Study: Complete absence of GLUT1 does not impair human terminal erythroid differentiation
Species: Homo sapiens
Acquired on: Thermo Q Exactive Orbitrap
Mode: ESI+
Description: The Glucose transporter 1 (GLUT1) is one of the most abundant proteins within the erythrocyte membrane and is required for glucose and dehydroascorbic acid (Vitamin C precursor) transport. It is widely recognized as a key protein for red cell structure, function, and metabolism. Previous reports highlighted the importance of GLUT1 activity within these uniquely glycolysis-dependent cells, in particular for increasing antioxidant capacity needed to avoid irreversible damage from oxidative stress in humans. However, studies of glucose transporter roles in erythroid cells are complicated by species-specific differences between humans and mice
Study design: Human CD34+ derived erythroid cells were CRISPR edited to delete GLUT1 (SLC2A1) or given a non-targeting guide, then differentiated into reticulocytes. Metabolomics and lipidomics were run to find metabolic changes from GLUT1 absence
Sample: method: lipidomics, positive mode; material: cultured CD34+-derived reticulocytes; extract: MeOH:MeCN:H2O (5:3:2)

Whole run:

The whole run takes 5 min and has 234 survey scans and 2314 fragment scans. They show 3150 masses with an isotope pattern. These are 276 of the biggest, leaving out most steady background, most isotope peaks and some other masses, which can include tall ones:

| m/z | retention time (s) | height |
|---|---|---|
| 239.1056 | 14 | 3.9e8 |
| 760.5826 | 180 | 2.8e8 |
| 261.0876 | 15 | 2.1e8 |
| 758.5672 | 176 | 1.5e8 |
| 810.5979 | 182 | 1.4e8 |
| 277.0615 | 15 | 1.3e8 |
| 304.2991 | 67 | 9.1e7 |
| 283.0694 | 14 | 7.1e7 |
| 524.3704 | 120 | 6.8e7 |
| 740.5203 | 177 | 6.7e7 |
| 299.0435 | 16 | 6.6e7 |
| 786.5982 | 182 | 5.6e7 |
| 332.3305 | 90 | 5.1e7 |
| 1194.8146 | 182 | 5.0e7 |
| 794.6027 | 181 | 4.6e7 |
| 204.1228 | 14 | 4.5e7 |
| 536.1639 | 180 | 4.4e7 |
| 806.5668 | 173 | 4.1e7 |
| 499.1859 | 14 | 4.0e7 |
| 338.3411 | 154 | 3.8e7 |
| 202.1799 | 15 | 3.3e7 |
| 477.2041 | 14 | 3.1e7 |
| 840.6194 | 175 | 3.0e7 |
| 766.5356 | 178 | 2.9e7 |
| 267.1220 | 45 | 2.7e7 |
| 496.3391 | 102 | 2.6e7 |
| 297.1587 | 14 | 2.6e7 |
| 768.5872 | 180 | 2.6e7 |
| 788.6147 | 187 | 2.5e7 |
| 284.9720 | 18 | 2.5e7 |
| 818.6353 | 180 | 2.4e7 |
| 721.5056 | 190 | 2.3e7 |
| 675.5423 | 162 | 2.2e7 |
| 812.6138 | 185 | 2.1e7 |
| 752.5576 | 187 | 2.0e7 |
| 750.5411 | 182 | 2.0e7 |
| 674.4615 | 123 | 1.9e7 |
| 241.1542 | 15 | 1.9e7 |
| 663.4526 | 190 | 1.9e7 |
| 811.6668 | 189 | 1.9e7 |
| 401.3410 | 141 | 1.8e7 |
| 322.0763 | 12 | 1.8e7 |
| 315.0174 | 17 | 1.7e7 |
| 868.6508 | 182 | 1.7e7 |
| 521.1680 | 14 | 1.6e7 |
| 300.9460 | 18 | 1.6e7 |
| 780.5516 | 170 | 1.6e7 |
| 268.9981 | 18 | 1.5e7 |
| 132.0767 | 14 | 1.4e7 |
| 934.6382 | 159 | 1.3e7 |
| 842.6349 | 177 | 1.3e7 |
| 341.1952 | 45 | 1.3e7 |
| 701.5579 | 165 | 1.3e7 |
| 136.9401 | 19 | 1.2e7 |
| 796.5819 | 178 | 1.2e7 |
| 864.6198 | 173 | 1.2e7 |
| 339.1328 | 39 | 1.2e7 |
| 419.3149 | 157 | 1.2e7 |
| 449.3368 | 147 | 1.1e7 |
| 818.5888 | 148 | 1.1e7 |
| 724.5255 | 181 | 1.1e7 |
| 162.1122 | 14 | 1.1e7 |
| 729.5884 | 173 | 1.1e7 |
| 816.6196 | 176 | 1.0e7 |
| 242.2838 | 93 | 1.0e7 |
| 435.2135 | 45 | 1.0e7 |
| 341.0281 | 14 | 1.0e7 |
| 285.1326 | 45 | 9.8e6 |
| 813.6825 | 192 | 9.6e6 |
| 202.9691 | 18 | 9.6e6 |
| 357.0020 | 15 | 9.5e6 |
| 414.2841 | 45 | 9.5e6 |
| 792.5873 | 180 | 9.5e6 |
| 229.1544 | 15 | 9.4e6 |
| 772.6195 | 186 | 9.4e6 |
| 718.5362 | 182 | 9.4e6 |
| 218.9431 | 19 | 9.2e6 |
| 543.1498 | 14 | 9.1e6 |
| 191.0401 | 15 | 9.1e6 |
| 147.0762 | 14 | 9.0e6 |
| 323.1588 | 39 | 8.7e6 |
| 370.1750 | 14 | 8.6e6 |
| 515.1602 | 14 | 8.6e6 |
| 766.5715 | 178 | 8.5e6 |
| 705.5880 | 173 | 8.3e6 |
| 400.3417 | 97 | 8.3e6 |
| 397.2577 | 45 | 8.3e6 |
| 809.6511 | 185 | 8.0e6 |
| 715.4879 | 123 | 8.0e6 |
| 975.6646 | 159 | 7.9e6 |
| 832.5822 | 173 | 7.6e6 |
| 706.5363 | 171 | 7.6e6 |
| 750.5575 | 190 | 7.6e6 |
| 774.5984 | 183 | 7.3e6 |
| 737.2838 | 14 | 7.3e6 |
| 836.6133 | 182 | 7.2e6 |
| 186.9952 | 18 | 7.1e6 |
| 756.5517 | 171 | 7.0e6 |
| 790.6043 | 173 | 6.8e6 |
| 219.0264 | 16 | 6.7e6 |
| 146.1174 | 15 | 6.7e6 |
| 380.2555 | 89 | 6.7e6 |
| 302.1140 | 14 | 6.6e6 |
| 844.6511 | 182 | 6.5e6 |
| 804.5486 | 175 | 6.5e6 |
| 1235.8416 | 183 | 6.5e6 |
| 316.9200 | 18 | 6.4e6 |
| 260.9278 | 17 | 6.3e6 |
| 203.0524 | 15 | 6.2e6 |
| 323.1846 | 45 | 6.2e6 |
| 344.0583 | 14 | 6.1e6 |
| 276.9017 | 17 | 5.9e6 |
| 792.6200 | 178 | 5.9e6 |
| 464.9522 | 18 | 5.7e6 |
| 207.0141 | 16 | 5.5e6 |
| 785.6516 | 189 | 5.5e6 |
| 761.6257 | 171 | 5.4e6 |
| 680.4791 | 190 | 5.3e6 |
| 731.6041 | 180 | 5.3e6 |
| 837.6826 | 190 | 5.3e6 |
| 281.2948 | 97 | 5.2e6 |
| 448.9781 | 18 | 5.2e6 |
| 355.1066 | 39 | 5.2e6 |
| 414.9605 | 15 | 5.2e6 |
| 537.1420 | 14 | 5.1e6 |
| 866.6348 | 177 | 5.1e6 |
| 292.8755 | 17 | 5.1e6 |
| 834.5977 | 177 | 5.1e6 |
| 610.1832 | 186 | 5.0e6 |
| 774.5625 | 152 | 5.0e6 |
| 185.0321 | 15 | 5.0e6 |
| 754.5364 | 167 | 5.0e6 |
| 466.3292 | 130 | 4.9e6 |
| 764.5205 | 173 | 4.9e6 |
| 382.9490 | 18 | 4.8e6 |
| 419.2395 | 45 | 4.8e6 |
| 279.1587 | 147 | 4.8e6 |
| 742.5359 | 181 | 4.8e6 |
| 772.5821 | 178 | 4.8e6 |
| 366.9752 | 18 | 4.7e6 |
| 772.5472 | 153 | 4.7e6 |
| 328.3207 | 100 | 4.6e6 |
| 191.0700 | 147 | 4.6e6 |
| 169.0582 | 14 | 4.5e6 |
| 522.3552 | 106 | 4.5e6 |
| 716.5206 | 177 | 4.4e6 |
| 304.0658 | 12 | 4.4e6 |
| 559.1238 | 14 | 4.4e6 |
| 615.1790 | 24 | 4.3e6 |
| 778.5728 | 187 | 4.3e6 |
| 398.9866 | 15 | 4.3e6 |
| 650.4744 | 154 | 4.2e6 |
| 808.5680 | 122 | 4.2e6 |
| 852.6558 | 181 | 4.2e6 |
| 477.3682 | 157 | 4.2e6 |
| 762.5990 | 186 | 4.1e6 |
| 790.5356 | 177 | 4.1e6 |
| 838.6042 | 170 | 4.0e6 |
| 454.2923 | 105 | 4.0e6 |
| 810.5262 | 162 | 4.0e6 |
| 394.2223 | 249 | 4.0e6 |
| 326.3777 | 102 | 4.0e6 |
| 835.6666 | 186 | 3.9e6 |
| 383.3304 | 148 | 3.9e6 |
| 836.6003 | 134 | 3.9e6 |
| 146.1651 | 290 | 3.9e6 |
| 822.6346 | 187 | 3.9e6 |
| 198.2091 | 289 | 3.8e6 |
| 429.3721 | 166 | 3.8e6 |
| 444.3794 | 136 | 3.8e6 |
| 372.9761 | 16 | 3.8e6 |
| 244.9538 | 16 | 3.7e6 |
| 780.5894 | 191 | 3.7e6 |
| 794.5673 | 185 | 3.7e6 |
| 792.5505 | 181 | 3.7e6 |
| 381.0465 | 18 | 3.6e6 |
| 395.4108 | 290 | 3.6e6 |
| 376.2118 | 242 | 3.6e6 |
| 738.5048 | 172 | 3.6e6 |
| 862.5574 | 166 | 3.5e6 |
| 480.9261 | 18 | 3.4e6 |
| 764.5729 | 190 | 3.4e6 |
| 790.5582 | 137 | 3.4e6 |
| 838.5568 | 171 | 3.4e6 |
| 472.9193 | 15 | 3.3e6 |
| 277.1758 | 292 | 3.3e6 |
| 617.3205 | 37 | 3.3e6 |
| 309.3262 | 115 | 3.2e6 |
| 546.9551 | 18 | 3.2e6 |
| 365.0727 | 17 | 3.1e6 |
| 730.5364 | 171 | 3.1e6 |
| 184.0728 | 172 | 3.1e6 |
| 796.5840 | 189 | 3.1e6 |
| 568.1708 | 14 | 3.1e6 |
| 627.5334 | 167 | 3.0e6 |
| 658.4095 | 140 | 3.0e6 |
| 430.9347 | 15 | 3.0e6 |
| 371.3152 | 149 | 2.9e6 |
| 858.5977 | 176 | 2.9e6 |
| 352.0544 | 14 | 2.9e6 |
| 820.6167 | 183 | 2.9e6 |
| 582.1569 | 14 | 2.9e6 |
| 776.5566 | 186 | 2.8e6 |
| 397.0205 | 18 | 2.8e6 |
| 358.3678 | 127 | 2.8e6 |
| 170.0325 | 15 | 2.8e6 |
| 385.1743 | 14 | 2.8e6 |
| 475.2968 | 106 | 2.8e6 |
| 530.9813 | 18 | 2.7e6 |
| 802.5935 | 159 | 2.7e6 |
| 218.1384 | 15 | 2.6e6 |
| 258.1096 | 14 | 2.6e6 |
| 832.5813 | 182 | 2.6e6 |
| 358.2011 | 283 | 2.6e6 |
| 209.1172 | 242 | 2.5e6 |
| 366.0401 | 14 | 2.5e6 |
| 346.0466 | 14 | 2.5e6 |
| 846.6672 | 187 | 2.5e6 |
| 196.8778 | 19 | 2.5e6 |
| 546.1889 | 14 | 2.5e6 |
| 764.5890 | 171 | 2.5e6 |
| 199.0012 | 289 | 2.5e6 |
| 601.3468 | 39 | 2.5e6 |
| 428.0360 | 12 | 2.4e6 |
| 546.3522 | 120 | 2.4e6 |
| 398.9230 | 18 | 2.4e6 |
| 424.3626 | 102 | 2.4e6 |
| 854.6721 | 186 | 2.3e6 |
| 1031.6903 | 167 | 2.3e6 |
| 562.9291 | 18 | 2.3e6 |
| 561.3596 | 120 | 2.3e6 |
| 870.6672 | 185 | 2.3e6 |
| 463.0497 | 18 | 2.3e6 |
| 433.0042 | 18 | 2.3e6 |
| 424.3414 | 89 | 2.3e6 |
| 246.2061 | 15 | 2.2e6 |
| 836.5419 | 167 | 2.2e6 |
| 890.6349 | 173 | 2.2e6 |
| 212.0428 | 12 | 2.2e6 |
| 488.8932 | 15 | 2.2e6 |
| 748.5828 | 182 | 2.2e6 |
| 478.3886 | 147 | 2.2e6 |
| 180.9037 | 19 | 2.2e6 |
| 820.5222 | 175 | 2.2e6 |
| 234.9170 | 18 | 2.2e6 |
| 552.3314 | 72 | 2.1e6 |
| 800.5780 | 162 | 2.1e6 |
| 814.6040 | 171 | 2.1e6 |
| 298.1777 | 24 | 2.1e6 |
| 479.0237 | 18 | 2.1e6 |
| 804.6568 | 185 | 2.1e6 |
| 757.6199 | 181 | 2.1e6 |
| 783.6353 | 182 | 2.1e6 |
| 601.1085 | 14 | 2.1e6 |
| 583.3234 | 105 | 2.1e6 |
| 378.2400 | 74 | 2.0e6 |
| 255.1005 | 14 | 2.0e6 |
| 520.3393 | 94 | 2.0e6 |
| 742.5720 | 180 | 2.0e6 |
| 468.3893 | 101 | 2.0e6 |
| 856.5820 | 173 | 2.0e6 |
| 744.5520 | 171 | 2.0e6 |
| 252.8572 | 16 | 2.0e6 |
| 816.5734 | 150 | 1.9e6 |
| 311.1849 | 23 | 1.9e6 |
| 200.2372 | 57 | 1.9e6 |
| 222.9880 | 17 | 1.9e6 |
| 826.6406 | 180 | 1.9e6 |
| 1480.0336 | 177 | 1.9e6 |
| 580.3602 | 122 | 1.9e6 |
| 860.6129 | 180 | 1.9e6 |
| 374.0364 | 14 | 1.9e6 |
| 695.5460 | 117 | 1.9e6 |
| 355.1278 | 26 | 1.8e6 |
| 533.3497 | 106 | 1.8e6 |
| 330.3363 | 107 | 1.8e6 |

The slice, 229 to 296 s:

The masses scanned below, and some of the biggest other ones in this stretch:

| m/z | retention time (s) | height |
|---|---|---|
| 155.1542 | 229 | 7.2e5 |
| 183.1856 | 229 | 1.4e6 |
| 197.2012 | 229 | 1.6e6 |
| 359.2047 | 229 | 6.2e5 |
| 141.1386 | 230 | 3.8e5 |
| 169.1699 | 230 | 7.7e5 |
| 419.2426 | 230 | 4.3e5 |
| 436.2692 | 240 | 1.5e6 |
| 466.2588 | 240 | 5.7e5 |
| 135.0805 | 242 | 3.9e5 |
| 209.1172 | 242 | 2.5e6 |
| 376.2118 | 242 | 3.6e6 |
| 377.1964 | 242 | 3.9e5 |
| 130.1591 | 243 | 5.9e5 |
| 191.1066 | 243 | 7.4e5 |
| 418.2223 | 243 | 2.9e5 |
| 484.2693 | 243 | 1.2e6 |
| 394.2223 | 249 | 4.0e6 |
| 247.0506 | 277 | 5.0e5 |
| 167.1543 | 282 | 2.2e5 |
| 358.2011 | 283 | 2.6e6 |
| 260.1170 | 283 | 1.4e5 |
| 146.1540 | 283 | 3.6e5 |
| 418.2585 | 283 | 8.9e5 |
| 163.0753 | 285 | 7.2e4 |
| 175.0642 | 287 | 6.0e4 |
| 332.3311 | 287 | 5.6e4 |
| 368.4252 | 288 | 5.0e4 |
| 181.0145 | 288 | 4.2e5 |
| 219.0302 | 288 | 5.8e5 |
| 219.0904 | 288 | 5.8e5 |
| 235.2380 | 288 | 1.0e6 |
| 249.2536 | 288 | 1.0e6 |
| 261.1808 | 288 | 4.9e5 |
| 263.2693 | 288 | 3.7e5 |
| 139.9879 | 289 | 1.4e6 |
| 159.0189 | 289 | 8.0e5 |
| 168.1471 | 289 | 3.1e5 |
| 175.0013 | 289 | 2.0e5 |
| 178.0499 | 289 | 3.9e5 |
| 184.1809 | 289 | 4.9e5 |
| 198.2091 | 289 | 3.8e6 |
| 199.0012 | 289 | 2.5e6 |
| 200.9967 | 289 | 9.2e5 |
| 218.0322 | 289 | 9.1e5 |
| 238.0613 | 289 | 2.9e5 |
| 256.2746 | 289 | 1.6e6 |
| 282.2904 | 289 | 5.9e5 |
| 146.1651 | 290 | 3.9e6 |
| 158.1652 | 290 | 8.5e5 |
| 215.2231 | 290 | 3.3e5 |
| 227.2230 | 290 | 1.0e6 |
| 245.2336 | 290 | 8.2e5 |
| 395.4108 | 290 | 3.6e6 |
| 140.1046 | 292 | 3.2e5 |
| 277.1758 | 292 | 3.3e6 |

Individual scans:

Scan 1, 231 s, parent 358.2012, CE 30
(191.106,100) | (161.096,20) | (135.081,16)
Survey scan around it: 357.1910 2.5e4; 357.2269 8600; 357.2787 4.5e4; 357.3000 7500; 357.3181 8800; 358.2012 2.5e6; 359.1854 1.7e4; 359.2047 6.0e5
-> Level 2: Bisphenol A diglycidyl ether | C21H24O4 | [M+NH4]+ | C(Oc1ccc(C(C)(C)c2ccc(OCC3CO3)cc2)cc1)C1CO1.
Peaks:
191.106: C12H15O2+ loss of C9H13NO2
161.096: C11H13O+ loss of C10H15NO3
135.081: C9H11O+

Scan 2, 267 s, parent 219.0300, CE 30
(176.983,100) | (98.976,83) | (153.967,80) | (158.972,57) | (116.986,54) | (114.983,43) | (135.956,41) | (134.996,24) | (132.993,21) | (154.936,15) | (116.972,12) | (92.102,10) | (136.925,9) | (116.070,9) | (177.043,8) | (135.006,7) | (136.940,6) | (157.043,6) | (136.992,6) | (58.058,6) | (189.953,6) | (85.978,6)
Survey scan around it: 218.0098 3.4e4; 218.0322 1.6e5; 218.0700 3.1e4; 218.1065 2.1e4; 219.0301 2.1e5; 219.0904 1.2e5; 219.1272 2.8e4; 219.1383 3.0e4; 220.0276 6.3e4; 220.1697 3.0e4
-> Reads as inorganic or metal-containing ion. The spectrum may be mixed.

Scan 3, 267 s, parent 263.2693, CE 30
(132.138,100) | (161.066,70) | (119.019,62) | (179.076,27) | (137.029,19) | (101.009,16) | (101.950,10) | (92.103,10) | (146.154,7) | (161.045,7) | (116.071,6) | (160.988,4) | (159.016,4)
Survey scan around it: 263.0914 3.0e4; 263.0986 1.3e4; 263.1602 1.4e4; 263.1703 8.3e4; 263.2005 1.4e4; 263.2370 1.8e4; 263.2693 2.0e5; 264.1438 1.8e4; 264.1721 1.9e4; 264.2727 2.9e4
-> Ion formula probably C14H35N2O2+. Much of the strong signal is not assigned to this ion. The spectrum may be mixed.

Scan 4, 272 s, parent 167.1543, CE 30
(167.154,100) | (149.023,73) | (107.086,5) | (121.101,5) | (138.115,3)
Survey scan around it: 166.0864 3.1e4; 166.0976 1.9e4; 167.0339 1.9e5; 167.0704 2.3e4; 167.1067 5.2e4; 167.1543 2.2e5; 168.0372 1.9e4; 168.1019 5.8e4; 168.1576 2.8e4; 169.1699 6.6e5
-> Ion formula probably C10H19N2+. The call may need more than this one scan. The spectrum may be mixed.

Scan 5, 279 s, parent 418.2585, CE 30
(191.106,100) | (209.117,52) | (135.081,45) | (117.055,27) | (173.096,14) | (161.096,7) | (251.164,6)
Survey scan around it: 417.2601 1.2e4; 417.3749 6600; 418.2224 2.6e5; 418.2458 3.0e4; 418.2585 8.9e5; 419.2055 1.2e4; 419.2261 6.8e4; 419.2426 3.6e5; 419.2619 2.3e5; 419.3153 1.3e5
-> The ion is C24H36NO5+.
Peaks:
251.164: C15H23O3+ loss of C9H13NO2
209.117: C12H17O3+
191.106: C12H15O2+
173.096: C12H13O+
161.096: C11H13O+
135.081: C9H11O+
117.055: C5H9O3+

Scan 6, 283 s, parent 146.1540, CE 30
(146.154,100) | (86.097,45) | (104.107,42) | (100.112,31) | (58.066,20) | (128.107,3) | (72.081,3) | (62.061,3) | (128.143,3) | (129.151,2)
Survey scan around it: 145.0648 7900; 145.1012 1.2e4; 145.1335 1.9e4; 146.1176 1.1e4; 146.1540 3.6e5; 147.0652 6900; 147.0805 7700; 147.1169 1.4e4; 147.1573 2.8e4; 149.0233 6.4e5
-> Likely formula C8H19NO ([M+H]+, ion C8H20NO+).
Chance of each structure for C8H19NO [M+H]+:
N-ethyl-N-propylpropan-1-amine oxide, CCC[N+]([O-])(CC)CCC, p=31%
CCCC[N+](C)([O-])CCC (in silico), p=6%
something else, p=63%
Peaks:
146.154: C8H20NO+ (precursor)
128.143: C8H18N+ loss of H2O
104.107: C5H14NO+ loss of C3H6
100.112: C6H14N+ loss of C2H6O
86.097: C5H12N+ loss of C3H8O
72.081: C4H10N+ loss of C4H10O
62.061: C2H8NO+ loss of C6H12
58.066: C3H8N+ loss of C5H12O

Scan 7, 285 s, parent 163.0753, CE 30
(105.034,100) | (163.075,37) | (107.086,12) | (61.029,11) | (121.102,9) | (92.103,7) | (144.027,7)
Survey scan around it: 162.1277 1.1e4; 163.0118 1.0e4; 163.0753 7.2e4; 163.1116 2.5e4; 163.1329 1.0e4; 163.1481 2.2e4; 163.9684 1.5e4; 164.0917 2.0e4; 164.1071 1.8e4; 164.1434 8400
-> The ion is C10H11O2+.
Chance of each structure for C10H10O2 [M+H]+:
Allyl benzoate, C=CCOC(=O)c1ccccc1, p=8%
Benzoylacetone, CC(=O)CC(=O)c1ccccc1, p=8%
1-hexa-1,3,5-triynoxybutan-2-ol, C#CC#CC#COCC(O)CC, p=8%
1-(7-methoxycyclohepta-1,3,4,6-tetraen-1-yl)ethanone, COC1=CC=C=CC=C1C(C)=O, p=7%
3-methyl-2,4-benzodioxepine, CC1OC=c2ccccc2=CO1, p=5%
something else, p=64%
Peaks:
163.075: C10H11O2+ (precursor)
107.086: C8H11+ loss of C2O2
105.034: C7H5O+ loss of C3H6O
61.029: C2H5O2+ loss of C8H6

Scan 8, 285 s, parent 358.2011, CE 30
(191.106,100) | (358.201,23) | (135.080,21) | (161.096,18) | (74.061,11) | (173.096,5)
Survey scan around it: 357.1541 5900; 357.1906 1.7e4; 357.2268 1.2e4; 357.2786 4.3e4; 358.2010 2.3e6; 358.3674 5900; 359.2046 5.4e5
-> The ion is C21H28NO4+.
Peaks:
358.201: C21H28NO4+ (precursor)
191.106: C12H15O2+ loss of C9H13NO2
173.096: C12H13O+ loss of C9H15NO3
161.096: C11H13O+ loss of C10H15NO3
135.080: C9H11O+

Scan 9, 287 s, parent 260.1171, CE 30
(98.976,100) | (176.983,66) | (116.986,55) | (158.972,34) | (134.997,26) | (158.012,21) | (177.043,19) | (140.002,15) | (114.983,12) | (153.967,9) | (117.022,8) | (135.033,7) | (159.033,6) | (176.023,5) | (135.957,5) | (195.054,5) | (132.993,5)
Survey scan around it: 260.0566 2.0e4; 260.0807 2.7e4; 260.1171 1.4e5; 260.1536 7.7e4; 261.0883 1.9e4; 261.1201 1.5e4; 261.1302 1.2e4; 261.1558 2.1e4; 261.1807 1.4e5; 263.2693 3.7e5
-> Reads as calcium adduct ion (CaC10H22NO4+). The spectrum may be mixed.

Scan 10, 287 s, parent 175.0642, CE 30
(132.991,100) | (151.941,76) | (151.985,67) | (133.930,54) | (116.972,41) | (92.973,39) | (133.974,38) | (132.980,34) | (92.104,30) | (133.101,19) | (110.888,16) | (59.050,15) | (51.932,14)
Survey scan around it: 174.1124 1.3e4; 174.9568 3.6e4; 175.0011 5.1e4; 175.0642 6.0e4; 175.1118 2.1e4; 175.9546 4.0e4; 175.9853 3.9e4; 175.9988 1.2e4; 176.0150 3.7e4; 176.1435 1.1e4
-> Fragments with one fitting formula: 59.050 C3H7O+. The spectrum may be mixed.

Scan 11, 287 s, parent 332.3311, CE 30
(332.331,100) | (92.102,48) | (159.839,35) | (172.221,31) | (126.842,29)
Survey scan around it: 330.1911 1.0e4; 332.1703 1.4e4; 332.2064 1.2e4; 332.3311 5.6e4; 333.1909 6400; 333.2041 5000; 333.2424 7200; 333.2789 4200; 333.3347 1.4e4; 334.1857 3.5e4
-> Ion formula probably C23H42N+. Much of the strong signal is not assigned to this ion.

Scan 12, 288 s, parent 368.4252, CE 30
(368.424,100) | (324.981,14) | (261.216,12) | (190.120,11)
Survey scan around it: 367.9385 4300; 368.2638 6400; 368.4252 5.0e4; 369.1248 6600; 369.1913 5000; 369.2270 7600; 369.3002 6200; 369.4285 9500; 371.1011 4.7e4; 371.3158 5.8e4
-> Ion formula probably C25H54N+.

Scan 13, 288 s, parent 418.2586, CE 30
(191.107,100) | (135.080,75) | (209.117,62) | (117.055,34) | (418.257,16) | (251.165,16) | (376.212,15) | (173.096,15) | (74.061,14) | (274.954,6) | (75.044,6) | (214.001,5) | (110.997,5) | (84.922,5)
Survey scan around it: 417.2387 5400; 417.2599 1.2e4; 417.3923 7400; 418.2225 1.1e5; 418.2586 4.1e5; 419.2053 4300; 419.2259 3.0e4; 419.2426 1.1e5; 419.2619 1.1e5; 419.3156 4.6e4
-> The ion is C24H36NO5+.
Peaks:
418.257: C24H36NO5+ (precursor)
376.212: C21H30NO5+ loss of C3H6
251.165: C15H23O3+ loss of C9H13NO2
209.117: C12H17O3+
191.107: C12H15O2+
173.096: C12H13O+
135.080: C9H11O+
117.055: C5H9O3+
75.044: C3H7O2+

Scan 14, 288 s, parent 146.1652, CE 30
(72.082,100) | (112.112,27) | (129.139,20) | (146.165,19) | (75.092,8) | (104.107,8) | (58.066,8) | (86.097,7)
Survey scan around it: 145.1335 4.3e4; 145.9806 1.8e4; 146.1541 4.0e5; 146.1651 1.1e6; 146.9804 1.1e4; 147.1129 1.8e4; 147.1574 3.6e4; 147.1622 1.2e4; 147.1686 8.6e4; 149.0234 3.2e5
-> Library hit: spermidine; C7H19N3; [M+H]+; C(CN)CNCCCCN.
Peaks:
146.165: C7H20N3+ (precursor)
129.139: C7H17N2+ loss of NH3
75.092: C3H11N2+ loss of C4H9N
72.082: C4H10N+ loss of C3H10N2
58.066: C3H8N+ loss of C4H12N2

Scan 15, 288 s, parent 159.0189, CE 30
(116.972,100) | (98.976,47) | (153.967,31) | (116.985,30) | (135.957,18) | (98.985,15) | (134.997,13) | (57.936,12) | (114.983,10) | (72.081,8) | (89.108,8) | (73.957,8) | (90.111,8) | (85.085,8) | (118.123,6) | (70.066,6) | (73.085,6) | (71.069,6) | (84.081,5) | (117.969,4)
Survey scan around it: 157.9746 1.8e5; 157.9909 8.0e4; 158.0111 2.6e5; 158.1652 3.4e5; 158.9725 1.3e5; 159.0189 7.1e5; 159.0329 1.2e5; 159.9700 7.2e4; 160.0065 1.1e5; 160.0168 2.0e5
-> Reads as inorganic or metal-containing ion.

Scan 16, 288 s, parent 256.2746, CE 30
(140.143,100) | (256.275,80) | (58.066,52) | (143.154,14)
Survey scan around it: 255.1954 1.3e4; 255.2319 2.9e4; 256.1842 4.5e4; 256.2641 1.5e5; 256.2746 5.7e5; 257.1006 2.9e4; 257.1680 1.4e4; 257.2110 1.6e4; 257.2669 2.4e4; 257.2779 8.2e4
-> The ion is C15H34N3+.
Peaks:
256.275: C15H34N3+ (precursor)
143.154: C8H19N2+ loss of C7H15N
140.143: C9H18N+ loss of C6H16N2
58.066: C3H8N+ loss of C12H26N2

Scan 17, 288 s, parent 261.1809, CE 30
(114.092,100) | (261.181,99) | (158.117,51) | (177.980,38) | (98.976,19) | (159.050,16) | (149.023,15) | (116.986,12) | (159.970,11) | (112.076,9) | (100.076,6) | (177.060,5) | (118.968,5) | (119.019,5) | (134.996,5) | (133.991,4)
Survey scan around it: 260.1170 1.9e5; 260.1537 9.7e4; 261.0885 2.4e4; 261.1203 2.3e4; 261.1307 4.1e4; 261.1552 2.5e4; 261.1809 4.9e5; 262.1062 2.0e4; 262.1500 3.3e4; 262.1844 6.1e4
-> Ion formula probably C12H25N2O4+. The call may need more than this one scan.
Peaks:
261.181: C12H25N2O4+ (precursor)
158.117: C8H16NO2+ loss of C4H9NO2
114.092: C6H12NO+ loss of C6H13NO3
112.076: C6H10NO+ loss of C6H15NO3
100.076: C5H10NO+ loss of C7H15NO3

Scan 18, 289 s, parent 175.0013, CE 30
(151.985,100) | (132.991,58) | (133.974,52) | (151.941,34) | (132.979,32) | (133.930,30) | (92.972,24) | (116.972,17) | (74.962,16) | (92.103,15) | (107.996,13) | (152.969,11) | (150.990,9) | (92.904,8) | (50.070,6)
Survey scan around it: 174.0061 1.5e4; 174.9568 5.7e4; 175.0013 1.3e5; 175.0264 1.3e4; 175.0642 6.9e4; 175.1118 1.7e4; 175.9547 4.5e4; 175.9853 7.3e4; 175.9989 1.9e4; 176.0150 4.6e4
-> Reads as inorganic or metal-containing ion. The spectrum may be mixed.

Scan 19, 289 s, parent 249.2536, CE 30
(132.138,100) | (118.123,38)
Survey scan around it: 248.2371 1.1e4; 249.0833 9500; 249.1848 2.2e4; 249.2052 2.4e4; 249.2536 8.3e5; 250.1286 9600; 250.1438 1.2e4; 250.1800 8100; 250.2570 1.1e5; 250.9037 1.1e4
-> Fragments with one fitting formula: 132.138 C7H18NO+, 118.123 C6H16NO+.

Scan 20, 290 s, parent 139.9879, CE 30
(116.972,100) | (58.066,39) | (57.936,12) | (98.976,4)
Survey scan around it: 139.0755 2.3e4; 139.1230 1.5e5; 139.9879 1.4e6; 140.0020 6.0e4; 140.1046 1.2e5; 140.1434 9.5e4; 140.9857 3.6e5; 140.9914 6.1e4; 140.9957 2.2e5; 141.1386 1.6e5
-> Reads as nickel adduct ion (NiC4H6N2+).

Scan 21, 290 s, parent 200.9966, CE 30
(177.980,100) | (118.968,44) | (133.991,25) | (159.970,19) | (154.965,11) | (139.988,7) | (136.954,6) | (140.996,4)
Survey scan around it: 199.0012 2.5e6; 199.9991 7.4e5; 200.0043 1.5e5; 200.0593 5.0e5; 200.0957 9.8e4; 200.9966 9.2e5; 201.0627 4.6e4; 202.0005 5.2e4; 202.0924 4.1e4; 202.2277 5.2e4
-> Reads as inorganic or metal-containing ion.

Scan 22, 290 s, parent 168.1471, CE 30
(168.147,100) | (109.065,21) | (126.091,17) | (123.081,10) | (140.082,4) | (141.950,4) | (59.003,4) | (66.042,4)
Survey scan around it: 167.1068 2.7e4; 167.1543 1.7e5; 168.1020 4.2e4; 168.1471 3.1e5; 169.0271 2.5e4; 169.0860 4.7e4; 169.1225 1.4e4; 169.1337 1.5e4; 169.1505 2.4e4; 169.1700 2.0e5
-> Elutes with scan 14, and the two masses fit one molecule, C7H19N3, as [M+H]+ there and [M+Na]+ here. So this ion is probably C7H19N3Na+.

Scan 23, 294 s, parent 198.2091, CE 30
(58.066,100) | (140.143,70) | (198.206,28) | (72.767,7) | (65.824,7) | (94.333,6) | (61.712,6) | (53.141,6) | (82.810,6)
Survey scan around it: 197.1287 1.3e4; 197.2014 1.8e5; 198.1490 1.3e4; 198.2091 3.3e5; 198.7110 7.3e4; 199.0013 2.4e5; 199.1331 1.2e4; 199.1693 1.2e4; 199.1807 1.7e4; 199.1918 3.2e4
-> Reads as multiply charged ion. This ion alone may not settle the call.

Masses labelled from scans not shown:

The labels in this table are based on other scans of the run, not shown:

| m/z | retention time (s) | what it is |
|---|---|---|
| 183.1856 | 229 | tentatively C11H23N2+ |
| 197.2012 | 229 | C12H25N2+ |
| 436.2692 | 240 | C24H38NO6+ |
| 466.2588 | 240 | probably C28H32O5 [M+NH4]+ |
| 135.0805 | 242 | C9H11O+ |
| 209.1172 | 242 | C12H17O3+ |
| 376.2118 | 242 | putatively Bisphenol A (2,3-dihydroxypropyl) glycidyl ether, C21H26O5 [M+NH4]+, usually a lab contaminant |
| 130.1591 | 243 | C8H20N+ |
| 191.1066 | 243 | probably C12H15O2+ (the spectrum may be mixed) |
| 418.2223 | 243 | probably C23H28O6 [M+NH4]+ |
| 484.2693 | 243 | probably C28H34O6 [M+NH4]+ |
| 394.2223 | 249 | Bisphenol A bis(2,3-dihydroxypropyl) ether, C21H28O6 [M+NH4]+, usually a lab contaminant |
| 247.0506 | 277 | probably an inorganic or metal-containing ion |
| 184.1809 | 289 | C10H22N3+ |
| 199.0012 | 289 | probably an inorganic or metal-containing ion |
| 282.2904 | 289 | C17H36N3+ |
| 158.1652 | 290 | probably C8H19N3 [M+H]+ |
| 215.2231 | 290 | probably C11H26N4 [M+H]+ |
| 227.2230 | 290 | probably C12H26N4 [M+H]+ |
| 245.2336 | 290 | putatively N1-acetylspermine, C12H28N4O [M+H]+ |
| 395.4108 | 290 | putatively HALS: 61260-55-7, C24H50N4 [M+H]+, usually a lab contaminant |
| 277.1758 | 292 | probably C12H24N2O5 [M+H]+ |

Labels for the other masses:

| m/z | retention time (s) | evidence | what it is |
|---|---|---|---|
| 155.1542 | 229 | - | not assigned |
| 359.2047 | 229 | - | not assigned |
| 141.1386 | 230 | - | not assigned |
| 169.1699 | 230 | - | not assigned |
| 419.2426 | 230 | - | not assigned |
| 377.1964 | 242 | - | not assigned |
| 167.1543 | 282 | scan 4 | tentatively C10H19N2+ (the spectrum may be mixed) |
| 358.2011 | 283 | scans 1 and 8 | putatively Bisphenol A diglycidyl ether, C21H24O4 [M+NH4]+, usually a lab contaminant |
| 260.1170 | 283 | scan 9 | probably a calcium adduct ion |
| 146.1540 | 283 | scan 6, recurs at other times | probably C8H19NO [M+H]+ (perhaps background, or a peak's tail) |
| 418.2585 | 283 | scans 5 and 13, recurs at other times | C24H36NO5+ (perhaps background, or a peak's tail) |
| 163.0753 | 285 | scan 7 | C10H11O2+ |
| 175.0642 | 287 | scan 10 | not assigned |
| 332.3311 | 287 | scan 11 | tentatively C23H42N+ (the spectrum may be mixed) |
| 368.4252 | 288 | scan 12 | tentatively C25H54N+ |
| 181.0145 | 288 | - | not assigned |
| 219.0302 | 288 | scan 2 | probably an inorganic or metal-containing ion |
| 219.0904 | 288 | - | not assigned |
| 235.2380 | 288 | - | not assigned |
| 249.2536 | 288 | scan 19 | not assigned |
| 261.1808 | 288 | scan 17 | tentatively C12H25N2O4+ |
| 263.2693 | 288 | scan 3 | tentatively C14H35N2O2+ (the spectrum may be mixed) |
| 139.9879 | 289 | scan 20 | probably a nickel adduct ion |
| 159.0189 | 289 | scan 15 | probably an inorganic or metal-containing ion |
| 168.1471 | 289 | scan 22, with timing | probably [M+Na]+ of the molecule that gives 146.1651 (putatively spermidine) |
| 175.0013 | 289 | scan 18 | probably an inorganic or metal-containing ion |
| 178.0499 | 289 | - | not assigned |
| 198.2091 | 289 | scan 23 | probably a multiply charged ion |
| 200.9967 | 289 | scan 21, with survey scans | probably an isotope peak of 199.0012 |
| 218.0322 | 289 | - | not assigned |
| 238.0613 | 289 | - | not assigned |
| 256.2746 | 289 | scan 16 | C15H34N3+ |
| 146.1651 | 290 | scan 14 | putatively spermidine, C7H19N3 [M+H]+ |
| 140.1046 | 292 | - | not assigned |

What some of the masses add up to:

- At 290 s, 2 masses probably come from one molecule, putatively spermidine (C7H19N3): 146.1651 [M+H]+ and 168.1471 [M+Na]+.